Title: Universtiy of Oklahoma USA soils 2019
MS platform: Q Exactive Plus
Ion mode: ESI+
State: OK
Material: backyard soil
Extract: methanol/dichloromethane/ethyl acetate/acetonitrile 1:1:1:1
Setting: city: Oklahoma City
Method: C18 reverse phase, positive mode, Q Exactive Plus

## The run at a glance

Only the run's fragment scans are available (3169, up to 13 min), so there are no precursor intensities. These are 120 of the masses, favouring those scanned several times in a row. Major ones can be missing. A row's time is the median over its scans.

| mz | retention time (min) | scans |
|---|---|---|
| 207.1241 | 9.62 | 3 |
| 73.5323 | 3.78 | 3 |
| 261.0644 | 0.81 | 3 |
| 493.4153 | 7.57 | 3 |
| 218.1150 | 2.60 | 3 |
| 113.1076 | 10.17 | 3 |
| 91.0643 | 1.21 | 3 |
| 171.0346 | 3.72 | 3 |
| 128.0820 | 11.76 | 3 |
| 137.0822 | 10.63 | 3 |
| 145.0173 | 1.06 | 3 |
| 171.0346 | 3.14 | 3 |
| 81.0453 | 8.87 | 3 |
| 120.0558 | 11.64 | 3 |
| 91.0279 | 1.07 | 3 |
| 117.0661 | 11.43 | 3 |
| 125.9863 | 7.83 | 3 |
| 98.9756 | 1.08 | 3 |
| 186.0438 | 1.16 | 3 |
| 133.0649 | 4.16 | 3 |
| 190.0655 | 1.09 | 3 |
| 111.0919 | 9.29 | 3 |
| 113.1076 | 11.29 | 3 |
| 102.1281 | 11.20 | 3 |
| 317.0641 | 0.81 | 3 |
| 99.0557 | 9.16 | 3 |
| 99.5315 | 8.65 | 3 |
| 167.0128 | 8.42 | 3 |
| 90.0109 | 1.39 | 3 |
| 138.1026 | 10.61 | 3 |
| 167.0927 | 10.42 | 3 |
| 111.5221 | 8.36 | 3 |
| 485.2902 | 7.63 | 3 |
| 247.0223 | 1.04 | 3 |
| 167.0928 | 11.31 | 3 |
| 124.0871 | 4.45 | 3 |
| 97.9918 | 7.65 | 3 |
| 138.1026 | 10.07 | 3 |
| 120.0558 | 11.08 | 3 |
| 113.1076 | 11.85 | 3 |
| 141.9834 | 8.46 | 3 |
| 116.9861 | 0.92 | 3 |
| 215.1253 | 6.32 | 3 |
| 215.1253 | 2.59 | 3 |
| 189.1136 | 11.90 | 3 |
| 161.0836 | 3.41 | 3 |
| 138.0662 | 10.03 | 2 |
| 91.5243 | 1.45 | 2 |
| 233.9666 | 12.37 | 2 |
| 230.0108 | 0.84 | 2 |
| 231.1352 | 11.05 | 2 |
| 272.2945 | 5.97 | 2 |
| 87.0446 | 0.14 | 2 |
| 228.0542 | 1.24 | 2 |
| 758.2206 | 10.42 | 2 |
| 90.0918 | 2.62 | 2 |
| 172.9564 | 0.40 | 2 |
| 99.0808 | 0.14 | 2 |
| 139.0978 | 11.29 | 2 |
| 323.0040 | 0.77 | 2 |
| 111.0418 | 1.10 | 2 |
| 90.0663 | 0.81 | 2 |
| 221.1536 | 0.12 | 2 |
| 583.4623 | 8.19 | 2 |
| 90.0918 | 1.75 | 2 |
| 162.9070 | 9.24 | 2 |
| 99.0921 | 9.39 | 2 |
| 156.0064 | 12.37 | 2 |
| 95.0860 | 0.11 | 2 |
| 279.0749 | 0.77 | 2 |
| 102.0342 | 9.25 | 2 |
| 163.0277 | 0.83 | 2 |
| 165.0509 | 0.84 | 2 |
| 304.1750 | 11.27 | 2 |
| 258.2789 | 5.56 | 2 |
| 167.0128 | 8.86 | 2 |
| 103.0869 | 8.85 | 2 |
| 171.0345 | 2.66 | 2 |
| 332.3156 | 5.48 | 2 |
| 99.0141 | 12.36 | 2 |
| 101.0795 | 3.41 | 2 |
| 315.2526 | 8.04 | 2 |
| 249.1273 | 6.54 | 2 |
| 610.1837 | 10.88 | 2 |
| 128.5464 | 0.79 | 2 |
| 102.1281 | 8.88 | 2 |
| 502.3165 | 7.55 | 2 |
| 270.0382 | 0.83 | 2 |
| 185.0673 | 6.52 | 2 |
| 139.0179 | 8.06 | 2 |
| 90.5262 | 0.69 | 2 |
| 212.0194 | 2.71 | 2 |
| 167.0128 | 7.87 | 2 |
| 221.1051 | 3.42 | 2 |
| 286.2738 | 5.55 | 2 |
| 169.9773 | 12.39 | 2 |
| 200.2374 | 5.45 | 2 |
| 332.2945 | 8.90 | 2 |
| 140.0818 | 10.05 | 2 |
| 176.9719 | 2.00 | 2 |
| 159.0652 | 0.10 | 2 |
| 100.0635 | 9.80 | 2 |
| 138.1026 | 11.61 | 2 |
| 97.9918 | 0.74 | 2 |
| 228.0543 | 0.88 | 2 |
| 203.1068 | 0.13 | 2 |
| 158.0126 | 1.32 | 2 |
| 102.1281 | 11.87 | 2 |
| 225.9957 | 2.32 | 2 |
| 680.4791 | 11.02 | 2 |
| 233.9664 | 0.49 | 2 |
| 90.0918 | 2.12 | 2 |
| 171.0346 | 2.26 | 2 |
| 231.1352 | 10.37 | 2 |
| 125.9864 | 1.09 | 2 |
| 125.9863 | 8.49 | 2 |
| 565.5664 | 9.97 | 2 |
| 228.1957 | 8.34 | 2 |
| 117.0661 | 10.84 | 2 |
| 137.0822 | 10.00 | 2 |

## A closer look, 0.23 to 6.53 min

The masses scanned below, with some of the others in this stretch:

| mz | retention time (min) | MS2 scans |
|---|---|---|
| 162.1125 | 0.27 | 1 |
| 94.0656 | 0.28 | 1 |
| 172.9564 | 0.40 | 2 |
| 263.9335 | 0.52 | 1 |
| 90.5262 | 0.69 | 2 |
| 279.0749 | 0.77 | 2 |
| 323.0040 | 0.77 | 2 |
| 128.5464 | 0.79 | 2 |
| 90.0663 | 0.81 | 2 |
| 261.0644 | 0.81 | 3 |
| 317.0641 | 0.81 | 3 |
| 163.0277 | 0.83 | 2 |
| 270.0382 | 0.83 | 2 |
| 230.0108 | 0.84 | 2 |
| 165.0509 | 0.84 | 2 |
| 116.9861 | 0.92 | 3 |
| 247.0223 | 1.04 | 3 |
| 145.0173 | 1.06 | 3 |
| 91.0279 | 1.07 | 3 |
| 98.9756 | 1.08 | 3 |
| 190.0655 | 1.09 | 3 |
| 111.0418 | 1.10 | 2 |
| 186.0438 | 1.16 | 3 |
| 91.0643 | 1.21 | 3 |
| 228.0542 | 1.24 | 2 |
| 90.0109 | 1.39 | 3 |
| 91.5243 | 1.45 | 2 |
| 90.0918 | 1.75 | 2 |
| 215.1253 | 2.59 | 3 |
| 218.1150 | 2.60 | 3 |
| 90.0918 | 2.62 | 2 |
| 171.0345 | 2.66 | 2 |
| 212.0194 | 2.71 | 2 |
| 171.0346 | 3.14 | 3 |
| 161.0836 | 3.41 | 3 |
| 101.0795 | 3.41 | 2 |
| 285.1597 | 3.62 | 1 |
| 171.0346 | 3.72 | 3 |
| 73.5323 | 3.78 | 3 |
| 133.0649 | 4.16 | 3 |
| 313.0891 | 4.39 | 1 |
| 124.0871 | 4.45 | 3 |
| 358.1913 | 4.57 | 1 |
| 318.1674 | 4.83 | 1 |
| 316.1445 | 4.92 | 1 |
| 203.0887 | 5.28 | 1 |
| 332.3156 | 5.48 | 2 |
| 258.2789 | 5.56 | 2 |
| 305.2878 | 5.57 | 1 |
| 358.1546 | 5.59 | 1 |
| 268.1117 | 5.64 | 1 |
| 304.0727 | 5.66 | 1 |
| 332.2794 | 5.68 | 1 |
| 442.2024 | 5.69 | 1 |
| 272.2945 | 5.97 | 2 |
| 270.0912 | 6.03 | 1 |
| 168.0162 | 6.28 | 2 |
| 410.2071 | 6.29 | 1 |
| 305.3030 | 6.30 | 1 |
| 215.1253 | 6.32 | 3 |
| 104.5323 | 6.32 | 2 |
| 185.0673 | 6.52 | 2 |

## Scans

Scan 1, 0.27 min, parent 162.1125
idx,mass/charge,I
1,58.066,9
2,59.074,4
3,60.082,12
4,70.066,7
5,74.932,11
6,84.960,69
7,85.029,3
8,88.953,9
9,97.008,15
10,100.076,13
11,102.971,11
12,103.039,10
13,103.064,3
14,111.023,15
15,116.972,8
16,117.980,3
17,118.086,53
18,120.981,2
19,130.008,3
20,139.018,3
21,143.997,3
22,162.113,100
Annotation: Ion C7H16NO3+, likely [M]+ of C7H16NO3; structure open.

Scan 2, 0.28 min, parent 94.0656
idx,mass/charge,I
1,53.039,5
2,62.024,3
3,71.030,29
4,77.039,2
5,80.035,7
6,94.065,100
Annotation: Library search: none. No formula scored well. Small ions: 77.039 C6H5+, 53.039 C4H5+.

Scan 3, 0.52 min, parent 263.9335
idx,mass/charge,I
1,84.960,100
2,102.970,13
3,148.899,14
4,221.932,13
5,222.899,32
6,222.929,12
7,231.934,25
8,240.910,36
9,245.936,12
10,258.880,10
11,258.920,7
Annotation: Likely inorganic or metal-containing ion.

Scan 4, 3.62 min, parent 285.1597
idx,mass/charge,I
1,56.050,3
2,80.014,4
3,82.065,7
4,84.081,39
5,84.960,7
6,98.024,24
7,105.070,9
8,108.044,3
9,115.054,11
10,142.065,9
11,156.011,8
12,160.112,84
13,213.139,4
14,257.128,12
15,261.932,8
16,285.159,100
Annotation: Ion formula probably C17H21N2O2+.
Fragment ions: m/z 80.014 C4H2NO+; m/z 82.065 C5H8N+; m/z 84.081 C5H10N+; m/z 98.024 C4H4NO2+; m/z 105.070 C8H9+; m/z 115.054 C9H7+; m/z 142.065 C10H8N+; m/z 160.112 C11H14N+; m/z 213.139 C14H17N2+ (C3H4O2 lost); m/z 285.159 C17H21N2O2+ precursor

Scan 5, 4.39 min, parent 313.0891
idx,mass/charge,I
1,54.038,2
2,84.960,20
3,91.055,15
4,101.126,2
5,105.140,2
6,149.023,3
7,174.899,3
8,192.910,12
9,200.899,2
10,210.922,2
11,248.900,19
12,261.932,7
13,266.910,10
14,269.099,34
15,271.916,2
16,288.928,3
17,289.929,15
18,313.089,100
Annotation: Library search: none. No formula scored well. Neutral losses: CO2 to 269.099. Small ions: 91.055 C7H7+.

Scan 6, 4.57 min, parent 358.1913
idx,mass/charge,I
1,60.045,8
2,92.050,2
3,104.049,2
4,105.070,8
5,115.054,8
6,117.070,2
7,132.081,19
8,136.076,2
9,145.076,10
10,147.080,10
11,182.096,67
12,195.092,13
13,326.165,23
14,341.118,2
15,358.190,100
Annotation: Ion C23H24N3O+, likely [M+H]+ of C23H23N3O; structure open.
Fragment ions: m/z 60.045 C2H6NO+; m/z 105.070 C8H9+; m/z 115.054 C9H7+; m/z 132.081 C9H10N+; m/z 145.076 C9H9N2+; m/z 147.080 C10H11O+; m/z 182.096 C13H12N+; m/z 195.092 C13H11N2+; m/z 326.165 C22H20N3+ (CH4O lost); m/z 358.190 C23H24N3O+ precursor

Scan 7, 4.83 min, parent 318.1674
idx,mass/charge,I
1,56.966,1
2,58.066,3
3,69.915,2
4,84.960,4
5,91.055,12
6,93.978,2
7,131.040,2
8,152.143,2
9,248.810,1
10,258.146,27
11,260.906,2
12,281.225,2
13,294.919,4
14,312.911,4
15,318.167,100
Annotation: Composition C16H25NNaO4+; not identified further.
Fragment ions: m/z 58.066 C3H8N+; m/z 91.055 C7H7+; m/z 152.143 C10H18N+; m/z 258.146 C14H21NNaO2+ (C2H4O2 lost); m/z 318.167 C16H25NNaO4+ precursor

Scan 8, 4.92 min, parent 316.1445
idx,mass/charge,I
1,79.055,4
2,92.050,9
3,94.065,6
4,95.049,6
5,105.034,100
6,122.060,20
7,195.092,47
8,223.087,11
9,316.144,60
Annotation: Ion C20H18N3O+, likely [M+H]+ of C20H17N3O; structure open. Likely class: Benzene and substituted derivatives.
Candidates for C20H17N3O [M+H]+, with the chance of each: 0.48 N-(N,N'-diphenylcarbamimidoyl)benzamide, O=C(NC(=Nc1ccccc1)Nc1ccccc1)c1ccccc1; 0.52 other
Fragment ions: m/z 92.050 C6H6N+; m/z 94.065 C6H8N+; m/z 95.049 C6H7O+; m/z 105.034 C7H5O+; m/z 122.060 C7H8NO+; m/z 195.092 C13H11N2+; m/z 223.087 C14H11N2O+ (C6H7N lost); m/z 316.144 C20H18N3O+ precursor

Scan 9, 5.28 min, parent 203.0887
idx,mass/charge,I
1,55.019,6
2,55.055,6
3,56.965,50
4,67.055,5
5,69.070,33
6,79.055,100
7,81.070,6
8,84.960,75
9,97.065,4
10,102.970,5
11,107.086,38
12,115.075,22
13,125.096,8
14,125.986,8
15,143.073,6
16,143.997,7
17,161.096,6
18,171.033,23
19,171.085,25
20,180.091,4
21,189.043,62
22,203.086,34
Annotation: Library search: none. No formula scored well. Small ions: 79.055 C6H7+.

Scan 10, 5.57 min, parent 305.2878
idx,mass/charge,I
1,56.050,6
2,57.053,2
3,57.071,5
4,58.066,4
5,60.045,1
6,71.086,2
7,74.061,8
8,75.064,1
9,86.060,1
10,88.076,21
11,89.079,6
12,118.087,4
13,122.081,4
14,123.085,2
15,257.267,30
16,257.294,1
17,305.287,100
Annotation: Ion formula probably C17H38NO3+. Likely class: Organonitrogen compounds. What was isolated is the M+1 isotope of that ion.

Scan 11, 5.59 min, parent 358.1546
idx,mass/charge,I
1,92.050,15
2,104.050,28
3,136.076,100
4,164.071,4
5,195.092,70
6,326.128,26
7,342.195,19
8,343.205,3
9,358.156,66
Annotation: Ion formula probably C22H20N3O2+.
Fragment ions: m/z 92.050 C6H6N+; m/z 104.050 C7H6N+; m/z 136.076 C8H10NO+; m/z 164.071 C9H10NO2+; m/z 195.092 C13H11N2+; m/z 326.128 C21H16N3O+ (CH4O lost); m/z 358.156 C22H20N3O2+ precursor

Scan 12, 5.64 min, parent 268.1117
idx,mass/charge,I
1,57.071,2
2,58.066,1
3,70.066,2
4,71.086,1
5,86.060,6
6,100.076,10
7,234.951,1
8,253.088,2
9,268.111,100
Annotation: Ion formula probably C12H18N3O2S+.
Fragment ions: m/z 57.071 C4H9+; m/z 58.066 C3H8N+; m/z 70.066 C4H8N+; m/z 71.086 C5H11+; m/z 86.060 C4H8NO+; m/z 100.076 C5H10NO+; m/z 253.088 C11H15N3O2S+•; m/z 268.111 C12H18N3O2S+ precursor

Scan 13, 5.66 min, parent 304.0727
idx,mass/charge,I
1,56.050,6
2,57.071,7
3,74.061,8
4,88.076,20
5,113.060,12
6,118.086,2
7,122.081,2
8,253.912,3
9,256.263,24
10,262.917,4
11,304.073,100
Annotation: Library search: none. No formula scored well. Small ions: 113.060 C6H9O2+, 88.076 C4H10NO+, 74.061 C3H8NO+, 57.071 C4H9+, 56.050 C3H6N+.

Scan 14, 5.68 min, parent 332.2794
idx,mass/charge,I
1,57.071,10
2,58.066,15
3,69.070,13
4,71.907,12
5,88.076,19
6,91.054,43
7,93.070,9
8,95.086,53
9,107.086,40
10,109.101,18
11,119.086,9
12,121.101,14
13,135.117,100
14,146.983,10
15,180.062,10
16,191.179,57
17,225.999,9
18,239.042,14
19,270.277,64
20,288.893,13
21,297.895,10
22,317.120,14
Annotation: Ion C18H38NO4+, likely [M+NH4]+ of C18H34O4; structure open.
Fragment ions: m/z 57.071 C4H9+; m/z 69.070 C5H9+; m/z 91.054 C7H7+; m/z 93.070 C7H9+; m/z 95.086 C7H11+; m/z 107.086 C8H11+; m/z 109.101 C8H13+; m/z 119.086 C9H11+; m/z 121.101 C9H13+; m/z 135.117 C10H15+

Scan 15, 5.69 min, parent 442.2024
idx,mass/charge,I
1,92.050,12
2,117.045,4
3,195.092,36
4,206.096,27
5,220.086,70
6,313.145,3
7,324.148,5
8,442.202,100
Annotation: Ion C29H24N5+, likely [M+H]+ of C29H23N5; structure open.
Fragment ions: m/z 92.050 C6H6N+; m/z 117.045 C7H5N2+; m/z 195.092 C13H11N2+; m/z 206.096 C15H12N+; m/z 220.086 C14H10N3+; m/z 313.145 C20H17N4+; m/z 442.202 C29H24N5+ precursor

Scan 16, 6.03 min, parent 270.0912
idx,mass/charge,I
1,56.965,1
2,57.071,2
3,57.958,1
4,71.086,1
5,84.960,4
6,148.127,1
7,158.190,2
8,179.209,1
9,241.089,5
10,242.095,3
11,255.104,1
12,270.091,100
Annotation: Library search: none. No formula scored well. Small ions: 71.086 C5H11+, 57.071 C4H9+.

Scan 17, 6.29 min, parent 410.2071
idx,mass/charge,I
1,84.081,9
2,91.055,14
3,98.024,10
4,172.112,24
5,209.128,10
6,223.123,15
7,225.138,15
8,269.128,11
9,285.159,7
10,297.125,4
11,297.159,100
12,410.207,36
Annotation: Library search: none. Candidate ion formulas, none certain: C23H28N3O4+, score 0.51. If right, neutral C23H27N3O4, [M+H]+. Under C23H28N3O4+: assigned ions: 297.159 C18H21N2O2+, 285.159 C17H21N2O2+, 269.128 C16H17N2O2+, 225.138 C15H17N2+, 223.123 C15H15N2+, 209.128 C11H17N2O2+, 172.112 C12H14N+, 98.024 C4H4NO2+, 91.055 C7H7+, 84.081 C5H10N+.

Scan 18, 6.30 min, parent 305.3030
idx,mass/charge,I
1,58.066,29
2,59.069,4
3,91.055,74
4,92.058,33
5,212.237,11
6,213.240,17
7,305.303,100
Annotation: Benzododecinium, CCCCCCCCCCCC[N+](C)(C)Cc1ccccc1 or a close isomer (C21H38N, [M]+). What was isolated is the M+1 isotope of that ion.

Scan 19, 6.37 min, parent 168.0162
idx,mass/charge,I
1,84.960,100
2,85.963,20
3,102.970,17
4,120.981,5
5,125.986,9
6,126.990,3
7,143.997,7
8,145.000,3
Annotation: Likely inorganic or metal-containing ion.

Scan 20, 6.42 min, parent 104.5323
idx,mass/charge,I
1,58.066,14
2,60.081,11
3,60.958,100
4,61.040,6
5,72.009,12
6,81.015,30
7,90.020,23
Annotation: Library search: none. No formula scored well.

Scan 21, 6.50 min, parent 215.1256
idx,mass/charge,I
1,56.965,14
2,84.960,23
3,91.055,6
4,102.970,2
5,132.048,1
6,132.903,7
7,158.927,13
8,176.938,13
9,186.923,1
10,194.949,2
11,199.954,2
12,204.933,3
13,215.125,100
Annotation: Likely inorganic or metal-containing ion.

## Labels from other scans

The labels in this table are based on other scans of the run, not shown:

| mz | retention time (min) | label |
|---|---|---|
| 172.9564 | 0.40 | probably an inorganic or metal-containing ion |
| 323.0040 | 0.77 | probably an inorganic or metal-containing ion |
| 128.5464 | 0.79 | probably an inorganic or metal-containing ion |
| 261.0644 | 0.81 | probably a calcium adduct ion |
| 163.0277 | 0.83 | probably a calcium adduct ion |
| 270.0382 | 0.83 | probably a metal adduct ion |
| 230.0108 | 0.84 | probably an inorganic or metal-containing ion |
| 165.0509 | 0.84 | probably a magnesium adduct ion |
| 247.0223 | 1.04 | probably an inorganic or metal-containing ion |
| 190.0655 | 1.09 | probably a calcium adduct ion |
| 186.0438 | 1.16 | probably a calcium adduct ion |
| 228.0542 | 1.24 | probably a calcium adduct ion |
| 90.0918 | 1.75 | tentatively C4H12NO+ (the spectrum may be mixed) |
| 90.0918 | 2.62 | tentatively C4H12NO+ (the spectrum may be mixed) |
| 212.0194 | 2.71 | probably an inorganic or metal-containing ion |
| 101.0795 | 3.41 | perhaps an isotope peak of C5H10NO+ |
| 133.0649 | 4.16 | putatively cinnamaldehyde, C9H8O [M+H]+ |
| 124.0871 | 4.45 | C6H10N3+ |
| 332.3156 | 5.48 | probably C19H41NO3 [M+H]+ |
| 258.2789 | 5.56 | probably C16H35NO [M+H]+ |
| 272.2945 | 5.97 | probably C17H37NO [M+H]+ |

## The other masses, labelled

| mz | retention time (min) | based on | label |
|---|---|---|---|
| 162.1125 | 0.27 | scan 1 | probably C7H16NO3 [M]+ |
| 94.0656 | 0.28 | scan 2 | unknown |
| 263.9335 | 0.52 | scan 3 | probably an inorganic or metal-containing ion |
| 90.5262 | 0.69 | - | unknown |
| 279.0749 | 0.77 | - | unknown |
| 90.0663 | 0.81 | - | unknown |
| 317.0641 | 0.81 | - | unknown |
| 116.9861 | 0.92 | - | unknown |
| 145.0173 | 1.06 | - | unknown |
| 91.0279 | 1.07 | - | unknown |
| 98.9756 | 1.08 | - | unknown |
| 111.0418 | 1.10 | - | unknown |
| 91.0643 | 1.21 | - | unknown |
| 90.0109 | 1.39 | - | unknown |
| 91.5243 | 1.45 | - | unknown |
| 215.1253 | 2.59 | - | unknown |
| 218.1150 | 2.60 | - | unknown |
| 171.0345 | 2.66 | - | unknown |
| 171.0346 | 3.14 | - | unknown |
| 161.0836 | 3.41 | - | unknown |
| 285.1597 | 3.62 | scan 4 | tentatively C17H21N2O2+ |
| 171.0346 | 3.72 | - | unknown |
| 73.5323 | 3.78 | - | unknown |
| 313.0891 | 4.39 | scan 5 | unknown |
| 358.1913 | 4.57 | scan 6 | probably C23H23N3O [M+H]+ |
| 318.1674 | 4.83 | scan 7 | C16H25NNaO4+ |
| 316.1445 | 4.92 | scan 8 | probably C20H17N3O [M+H]+ |
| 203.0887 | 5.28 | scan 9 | unknown |
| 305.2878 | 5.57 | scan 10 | perhaps an isotope peak of C17H38NO3+ |
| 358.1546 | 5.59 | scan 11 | tentatively C22H20N3O2+ |
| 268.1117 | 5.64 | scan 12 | tentatively C12H18N3O2S+ |
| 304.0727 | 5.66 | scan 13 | unknown |
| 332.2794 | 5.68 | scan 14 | probably C18H34O4 [M+NH4]+ |
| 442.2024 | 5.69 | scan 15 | probably C29H23N5 [M+H]+ |
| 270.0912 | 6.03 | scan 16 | unknown |
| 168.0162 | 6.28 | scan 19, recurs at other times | probably an inorganic or metal-containing ion (perhaps background, or a peak's tail) |
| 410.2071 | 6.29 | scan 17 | unknown |
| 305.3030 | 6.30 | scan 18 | perhaps an isotope peak of C21H38N+ |
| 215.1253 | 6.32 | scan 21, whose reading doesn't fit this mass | unknown |
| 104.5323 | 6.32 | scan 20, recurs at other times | unknown (perhaps background, or a peak's tail) |
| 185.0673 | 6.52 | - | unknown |